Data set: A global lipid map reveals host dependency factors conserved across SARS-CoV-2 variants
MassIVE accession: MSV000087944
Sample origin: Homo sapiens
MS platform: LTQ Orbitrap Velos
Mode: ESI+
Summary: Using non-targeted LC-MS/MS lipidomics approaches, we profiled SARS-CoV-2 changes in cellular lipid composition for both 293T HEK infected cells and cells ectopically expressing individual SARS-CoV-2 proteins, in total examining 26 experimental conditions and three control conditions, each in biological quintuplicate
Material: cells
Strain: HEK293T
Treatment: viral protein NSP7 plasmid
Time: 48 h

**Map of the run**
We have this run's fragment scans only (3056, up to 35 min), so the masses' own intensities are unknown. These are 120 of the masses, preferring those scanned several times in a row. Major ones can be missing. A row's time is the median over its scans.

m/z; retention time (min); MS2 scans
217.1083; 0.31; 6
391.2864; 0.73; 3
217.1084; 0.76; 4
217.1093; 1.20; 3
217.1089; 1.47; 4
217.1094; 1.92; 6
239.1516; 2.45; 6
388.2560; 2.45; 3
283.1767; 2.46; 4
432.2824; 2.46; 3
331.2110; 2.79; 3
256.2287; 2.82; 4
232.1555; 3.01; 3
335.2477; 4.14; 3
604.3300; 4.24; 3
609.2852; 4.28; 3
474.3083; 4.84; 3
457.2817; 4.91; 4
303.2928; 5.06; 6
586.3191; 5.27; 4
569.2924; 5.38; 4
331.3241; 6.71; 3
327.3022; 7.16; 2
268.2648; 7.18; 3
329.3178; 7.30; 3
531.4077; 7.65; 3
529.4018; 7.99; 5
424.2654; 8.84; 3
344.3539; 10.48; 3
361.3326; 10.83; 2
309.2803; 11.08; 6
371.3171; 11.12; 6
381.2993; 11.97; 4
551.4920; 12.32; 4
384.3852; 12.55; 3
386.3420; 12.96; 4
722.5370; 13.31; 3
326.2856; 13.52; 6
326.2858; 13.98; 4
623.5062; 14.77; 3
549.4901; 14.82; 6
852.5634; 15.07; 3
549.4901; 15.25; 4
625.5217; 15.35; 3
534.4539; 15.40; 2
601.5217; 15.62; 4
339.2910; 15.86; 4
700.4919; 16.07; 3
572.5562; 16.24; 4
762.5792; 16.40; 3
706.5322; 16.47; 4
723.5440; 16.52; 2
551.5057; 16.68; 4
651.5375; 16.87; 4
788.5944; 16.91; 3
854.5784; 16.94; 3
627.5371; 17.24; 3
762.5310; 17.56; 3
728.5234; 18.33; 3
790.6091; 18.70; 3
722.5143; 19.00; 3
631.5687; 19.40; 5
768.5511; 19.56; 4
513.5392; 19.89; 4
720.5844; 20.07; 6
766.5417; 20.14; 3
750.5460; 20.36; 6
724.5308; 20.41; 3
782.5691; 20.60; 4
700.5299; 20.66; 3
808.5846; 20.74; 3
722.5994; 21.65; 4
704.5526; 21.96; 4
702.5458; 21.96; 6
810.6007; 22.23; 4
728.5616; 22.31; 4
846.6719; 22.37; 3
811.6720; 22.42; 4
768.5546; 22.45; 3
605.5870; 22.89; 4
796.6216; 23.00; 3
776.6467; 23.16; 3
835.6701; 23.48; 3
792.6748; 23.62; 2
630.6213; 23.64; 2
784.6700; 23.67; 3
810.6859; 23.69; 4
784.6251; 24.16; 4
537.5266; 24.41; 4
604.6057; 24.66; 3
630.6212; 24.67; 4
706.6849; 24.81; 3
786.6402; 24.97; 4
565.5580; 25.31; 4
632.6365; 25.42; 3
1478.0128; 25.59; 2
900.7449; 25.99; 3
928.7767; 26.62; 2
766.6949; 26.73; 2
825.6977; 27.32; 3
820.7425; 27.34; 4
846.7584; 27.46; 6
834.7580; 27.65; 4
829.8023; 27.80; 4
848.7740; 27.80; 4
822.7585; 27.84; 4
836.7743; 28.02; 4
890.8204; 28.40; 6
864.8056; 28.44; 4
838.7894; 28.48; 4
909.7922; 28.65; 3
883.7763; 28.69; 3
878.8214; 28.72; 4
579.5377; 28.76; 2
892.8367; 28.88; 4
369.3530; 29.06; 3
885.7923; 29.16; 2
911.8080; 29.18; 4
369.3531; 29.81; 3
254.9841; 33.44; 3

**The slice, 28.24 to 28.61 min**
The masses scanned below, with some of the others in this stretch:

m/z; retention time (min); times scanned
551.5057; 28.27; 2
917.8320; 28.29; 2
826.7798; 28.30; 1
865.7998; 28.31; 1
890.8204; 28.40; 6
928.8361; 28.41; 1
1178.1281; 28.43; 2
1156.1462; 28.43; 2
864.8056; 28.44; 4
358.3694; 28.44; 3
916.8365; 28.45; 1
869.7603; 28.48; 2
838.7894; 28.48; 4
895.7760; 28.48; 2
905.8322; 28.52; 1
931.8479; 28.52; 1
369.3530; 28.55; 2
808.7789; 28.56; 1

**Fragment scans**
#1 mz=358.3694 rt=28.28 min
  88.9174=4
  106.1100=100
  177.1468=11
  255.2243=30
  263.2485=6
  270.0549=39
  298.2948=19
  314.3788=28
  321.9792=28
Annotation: Best ion formula, uncertain: C22H48NO2+. Some main peaks are unassigned, so the spectrum may be mixed.

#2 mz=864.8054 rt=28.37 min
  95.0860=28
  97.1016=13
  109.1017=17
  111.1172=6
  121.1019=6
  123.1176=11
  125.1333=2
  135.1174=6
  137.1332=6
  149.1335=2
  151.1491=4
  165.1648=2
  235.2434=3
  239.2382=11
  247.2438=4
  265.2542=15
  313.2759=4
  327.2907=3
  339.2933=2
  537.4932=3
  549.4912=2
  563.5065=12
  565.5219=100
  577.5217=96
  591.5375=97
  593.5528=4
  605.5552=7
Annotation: [M+NH4]+ of TG 51:1, C54H102O6 (rule-based lipid annotation).
Peak formulas, by exact mass: 605.5552 C39H73O4+; 593.5528 C38H73O4+; 591.5375 C38H71O4+; 577.5217 C37H69O4+; 565.5219 C36H69O4+; 563.5065 C36H67O4+; 265.2542 C18H33O+; 247.2438 C18H31+; 239.2382 C16H31O+; 137.1332 C10H17+; 135.1174 C10H15+; 123.1176 C9H15+; 121.1019 C9H13+; 111.1172 C8H15+; 109.1017 C8H13+; 97.1016 C7H13+; 95.0860 C7H11+

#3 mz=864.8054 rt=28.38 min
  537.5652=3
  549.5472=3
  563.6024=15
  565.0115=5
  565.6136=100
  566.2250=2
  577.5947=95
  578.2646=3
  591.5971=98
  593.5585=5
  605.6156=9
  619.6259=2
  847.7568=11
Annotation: Best ion formula, uncertain: C54H106NO6+.
Peak formulas, by exact mass: 577.5947 C39H77O2+

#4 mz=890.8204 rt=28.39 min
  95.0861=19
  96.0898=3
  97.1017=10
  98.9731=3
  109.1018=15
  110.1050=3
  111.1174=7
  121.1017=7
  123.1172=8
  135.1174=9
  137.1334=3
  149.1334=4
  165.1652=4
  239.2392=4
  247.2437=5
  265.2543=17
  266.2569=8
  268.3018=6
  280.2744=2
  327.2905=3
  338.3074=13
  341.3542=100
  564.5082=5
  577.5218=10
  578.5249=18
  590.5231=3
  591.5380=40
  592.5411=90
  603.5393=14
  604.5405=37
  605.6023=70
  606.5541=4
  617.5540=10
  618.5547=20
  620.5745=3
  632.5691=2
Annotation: [M+NH4]+ of TG 53:2, C56H104O6 (rule-based lipid annotation).
Peak formulas, by exact mass: 617.5540 C40H73O4+; 603.5393 C39H71O4+; 591.5380 C38H71O4+; 577.5218 C37H69O4+; 338.3074 C21H40NO2+; 268.3018 C18H38N+; 265.2543 C18H33O+; 247.2437 C18H31+; 149.1334 C11H17+; 135.1174 C10H15+; 123.1172 C9H15+; 121.1017 C9H13+; 111.1174 C8H15+; 109.1018 C8H13+; 97.1017 C7H13+; 95.0861 C7H11+

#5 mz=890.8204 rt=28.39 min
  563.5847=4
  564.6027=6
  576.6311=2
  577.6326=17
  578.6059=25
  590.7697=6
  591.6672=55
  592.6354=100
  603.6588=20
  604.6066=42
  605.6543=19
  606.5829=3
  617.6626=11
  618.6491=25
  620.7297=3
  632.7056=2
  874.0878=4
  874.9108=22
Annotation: Best ion formula, uncertain: C56H108NO6+.

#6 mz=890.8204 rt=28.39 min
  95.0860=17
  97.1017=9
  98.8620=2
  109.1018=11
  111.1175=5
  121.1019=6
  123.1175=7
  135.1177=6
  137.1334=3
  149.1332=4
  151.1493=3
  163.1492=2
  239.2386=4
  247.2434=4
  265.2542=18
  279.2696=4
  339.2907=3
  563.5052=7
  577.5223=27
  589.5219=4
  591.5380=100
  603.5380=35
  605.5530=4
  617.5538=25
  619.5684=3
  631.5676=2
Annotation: [M+NH4]+ of TG 53:2, C56H104O6 (rule-based lipid annotation).
Peak formulas, by exact mass: 617.5538 C40H73O4+; 603.5380 C39H71O4+; 591.5380 C38H71O4+; 589.5219 C38H69O4+; 577.5223 C37H69O4+; 563.5052 C36H67O4+; 279.2696 C19H35O+; 265.2542 C18H33O+; 247.2434 C18H31+; 135.1177 C10H15+; 123.1175 C9H15+; 121.1019 C9H13+; 111.1175 C8H15+; 109.1018 C8H13+; 97.1017 C7H13+; 95.0860 C7H11+

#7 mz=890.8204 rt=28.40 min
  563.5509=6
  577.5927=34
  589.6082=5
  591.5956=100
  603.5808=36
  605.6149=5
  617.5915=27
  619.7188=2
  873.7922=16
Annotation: Best ion formula, uncertain: C56H108NO6+. This scan alone may not settle the call.

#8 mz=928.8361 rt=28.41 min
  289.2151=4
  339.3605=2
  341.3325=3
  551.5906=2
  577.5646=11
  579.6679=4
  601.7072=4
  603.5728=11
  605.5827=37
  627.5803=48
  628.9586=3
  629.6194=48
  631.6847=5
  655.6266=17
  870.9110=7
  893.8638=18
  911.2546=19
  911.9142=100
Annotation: Best ion formula, uncertain: C59H110NO6+.

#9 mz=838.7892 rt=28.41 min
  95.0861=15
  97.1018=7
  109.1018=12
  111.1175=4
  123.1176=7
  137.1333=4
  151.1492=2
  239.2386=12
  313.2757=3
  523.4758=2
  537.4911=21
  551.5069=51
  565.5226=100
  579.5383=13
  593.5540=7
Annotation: triacylglycerol; TG 49:0; C52H100O6; [M+NH4]+.
Peak formulas, by exact mass: 593.5540 C38H73O4+; 579.5383 C37H71O4+; 565.5226 C36H69O4+; 551.5069 C35H67O4+; 537.4911 C34H65O4+; 239.2386 C16H31O+; 137.1333 C10H17+; 123.1176 C9H15+; 109.1018 C8H13+; 97.1018 C7H13+; 95.0861 C7H11+

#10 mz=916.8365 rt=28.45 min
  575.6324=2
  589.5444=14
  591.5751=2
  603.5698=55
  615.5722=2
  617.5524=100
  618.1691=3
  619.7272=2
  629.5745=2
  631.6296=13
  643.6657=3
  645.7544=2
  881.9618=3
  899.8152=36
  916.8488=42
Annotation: Likely formula C58H106O6 ([M+NH4]+, ion C58H110NO6+). This scan alone may not settle the call.
Peak formulas, by exact mass: 617.5524 C40H73O4+; 589.5444 C35H73O6+

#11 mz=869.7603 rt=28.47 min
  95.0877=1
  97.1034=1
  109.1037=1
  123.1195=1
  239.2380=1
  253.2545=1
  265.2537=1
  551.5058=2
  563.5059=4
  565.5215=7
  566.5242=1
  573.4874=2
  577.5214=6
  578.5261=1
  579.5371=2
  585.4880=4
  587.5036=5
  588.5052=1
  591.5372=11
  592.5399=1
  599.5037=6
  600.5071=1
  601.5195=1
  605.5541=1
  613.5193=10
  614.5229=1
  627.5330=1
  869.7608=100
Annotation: Comes out with scan 2, and the two masses fit one molecule, C54H102O6, as [M+NH4]+ there and [M+Na]+ here. The ion is then C54H102NaO6+.
Peak formulas, by exact mass: 869.7608 precursor; 613.5193 C38H70NaO4+; 605.5541 C39H73O4+; 601.5195 C37H70NaO4+; 599.5037 C37H68NaO4+; 587.5036 C36H68NaO4+; 585.4880 C36H66NaO4+; 573.4874 C35H66NaO4+; 565.5215 C36H69O4+; 563.5059 C36H67O4+; 551.5058 C35H67O4+; 265.2537 C18H33O+; 253.2545 C17H33O+; 239.2380 C16H31O+

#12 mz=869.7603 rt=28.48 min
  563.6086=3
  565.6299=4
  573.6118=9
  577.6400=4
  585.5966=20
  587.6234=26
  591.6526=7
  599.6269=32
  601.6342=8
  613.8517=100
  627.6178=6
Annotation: Elutes with scan 2, and the two masses fit one molecule, C54H102O6, as [M+NH4]+ there and [M+Na]+ here. That would make the ion C54H102NaO6+.

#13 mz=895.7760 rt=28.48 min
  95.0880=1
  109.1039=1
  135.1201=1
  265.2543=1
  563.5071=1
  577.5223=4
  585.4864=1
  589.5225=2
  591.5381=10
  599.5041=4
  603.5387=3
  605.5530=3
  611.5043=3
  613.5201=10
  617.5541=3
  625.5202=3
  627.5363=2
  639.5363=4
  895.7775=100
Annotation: Likely formula C56H104O6 ([M+Na]+, ion C56H104NaO6+). Class: Glycerolipids.
Peak formulas, by exact mass: 895.7775 precursor; 639.5363 C40H72NaO4+; 625.5202 C39H70NaO4+; 617.5541 C40H73O4+; 613.5201 C38H70NaO4+; 611.5043 C38H68NaO4+; 603.5387 C39H71O4+; 599.5041 C37H68NaO4+; 591.5381 C38H71O4+; 589.5225 C38H69O4+; 577.5223 C37H69O4+; 563.5071 C36H67O4+; 265.2543 C18H33O+

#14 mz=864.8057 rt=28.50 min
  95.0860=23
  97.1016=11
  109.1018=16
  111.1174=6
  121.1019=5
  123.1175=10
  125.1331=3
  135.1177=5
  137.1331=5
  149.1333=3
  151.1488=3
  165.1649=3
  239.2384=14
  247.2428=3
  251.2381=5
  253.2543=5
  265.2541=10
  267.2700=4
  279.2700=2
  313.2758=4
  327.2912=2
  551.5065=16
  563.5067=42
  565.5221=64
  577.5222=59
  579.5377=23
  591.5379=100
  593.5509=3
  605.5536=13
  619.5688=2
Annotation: Level 3: TG 51:1 | C54H102O6 | [M+NH4]+. Sum composition; the individual chains are not resolved.
Peak formulas, by exact mass: 605.5536 C39H73O4+; 591.5379 C38H71O4+; 579.5377 C37H71O4+; 577.5222 C37H69O4+; 565.5221 C36H69O4+; 563.5067 C36H67O4+; 551.5065 C35H67O4+; 265.2541 C18H33O+; 253.2543 C17H33O+; 251.2381 C17H31O+; 239.2384 C16H31O+; 137.1331 C10H17+; 135.1177 C10H15+; 123.1175 C9H15+; 121.1019 C9H13+; 111.1174 C8H15+; 109.1018 C8H13+; 97.1016 C7H13+; 95.0860 C7H11+

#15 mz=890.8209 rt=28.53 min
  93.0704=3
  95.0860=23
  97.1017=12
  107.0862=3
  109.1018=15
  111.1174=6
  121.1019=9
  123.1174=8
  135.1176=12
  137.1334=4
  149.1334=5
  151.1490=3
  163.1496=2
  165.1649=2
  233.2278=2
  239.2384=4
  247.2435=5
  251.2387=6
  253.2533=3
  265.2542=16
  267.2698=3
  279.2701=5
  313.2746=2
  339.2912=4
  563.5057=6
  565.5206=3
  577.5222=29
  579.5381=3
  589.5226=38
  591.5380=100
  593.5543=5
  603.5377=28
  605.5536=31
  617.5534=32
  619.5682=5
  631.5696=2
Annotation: [M+NH4]+ of TG 53:2, C56H104O6 (rule-based lipid annotation).
Peak formulas, by exact mass: 619.5682 C40H75O4+; 617.5534 C40H73O4+; 605.5536 C39H73O4+; 603.5377 C39H71O4+; 593.5543 C38H73O4+; 591.5380 C38H71O4+; 589.5226 C38H69O4+; 577.5222 C37H69O4+; 563.5057 C36H67O4+; 339.2912 C21H39O3+; 279.2701 C19H35O+; 265.2542 C18H33O+; 251.2387 C17H31O+; 247.2435 C18H31+; 239.2384 C16H31O+; 149.1334 C11H17+; 137.1334 C10H17+; 135.1176 C10H15+; 123.1174 C9H15+; 121.1019 C9H13+; 111.1174 C8H15+; 109.1018 C8H13+; 97.1017 C7H13+; 95.0860 C7H11+

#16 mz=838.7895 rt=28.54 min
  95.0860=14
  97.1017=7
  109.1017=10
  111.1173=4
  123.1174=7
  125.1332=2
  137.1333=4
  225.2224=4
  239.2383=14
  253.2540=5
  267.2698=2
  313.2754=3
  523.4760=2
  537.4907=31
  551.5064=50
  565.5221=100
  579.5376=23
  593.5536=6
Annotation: triacylglycerol; TG 49:0; C52H100O6; [M+NH4]+.
Peak formulas, by exact mass: 593.5536 C38H73O4+; 579.5376 C37H71O4+; 565.5221 C36H69O4+; 551.5064 C35H67O4+; 537.4907 C34H65O4+; 253.2540 C17H33O+; 239.2383 C16H31O+; 137.1333 C10H17+; 123.1174 C9H15+; 109.1017 C8H13+; 97.1017 C7H13+; 95.0860 C7H11+

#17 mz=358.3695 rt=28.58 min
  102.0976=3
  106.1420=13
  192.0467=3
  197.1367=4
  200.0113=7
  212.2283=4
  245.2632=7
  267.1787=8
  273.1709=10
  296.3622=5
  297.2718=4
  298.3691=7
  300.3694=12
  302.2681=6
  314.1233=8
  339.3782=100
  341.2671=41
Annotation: Best ion formula, uncertain: C22H48NO2+. Some main peaks are unassigned, so the spectrum may be mixed.

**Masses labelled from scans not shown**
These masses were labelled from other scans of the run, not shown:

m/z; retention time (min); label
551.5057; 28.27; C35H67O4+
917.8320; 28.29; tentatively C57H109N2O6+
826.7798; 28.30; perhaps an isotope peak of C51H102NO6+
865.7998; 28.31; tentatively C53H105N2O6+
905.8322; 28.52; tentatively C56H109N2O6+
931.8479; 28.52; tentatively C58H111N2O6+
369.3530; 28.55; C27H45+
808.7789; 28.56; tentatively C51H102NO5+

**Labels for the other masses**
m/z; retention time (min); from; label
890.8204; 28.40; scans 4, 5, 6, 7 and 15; TG 53:2, C56H104O6 [M+NH4]+
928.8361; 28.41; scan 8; tentatively C59H110NO6+
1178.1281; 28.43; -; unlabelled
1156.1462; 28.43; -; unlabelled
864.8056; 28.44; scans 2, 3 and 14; TG 51:1, C54H102O6 [M+NH4]+
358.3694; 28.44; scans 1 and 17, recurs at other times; tentatively C22H48NO2+ (the spectrum may be mixed) (perhaps background, or a peak's tail)
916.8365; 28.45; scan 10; probably C58H106O6 [M+NH4]+
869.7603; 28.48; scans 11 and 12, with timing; probably [M+Na]+ of the molecule that gives 864.8056 (TG 51:1)
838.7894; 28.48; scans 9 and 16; TG 49:0, C52H100O6 [M+NH4]+
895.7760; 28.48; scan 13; probably C56H104O6 [M+Na]+

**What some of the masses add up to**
- At 28.44 min, 2 masses probably come from one molecule, TG 51:1 (C54H102O6): 864.8056 [M+NH4]+ and 869.7603 [M+Na]+.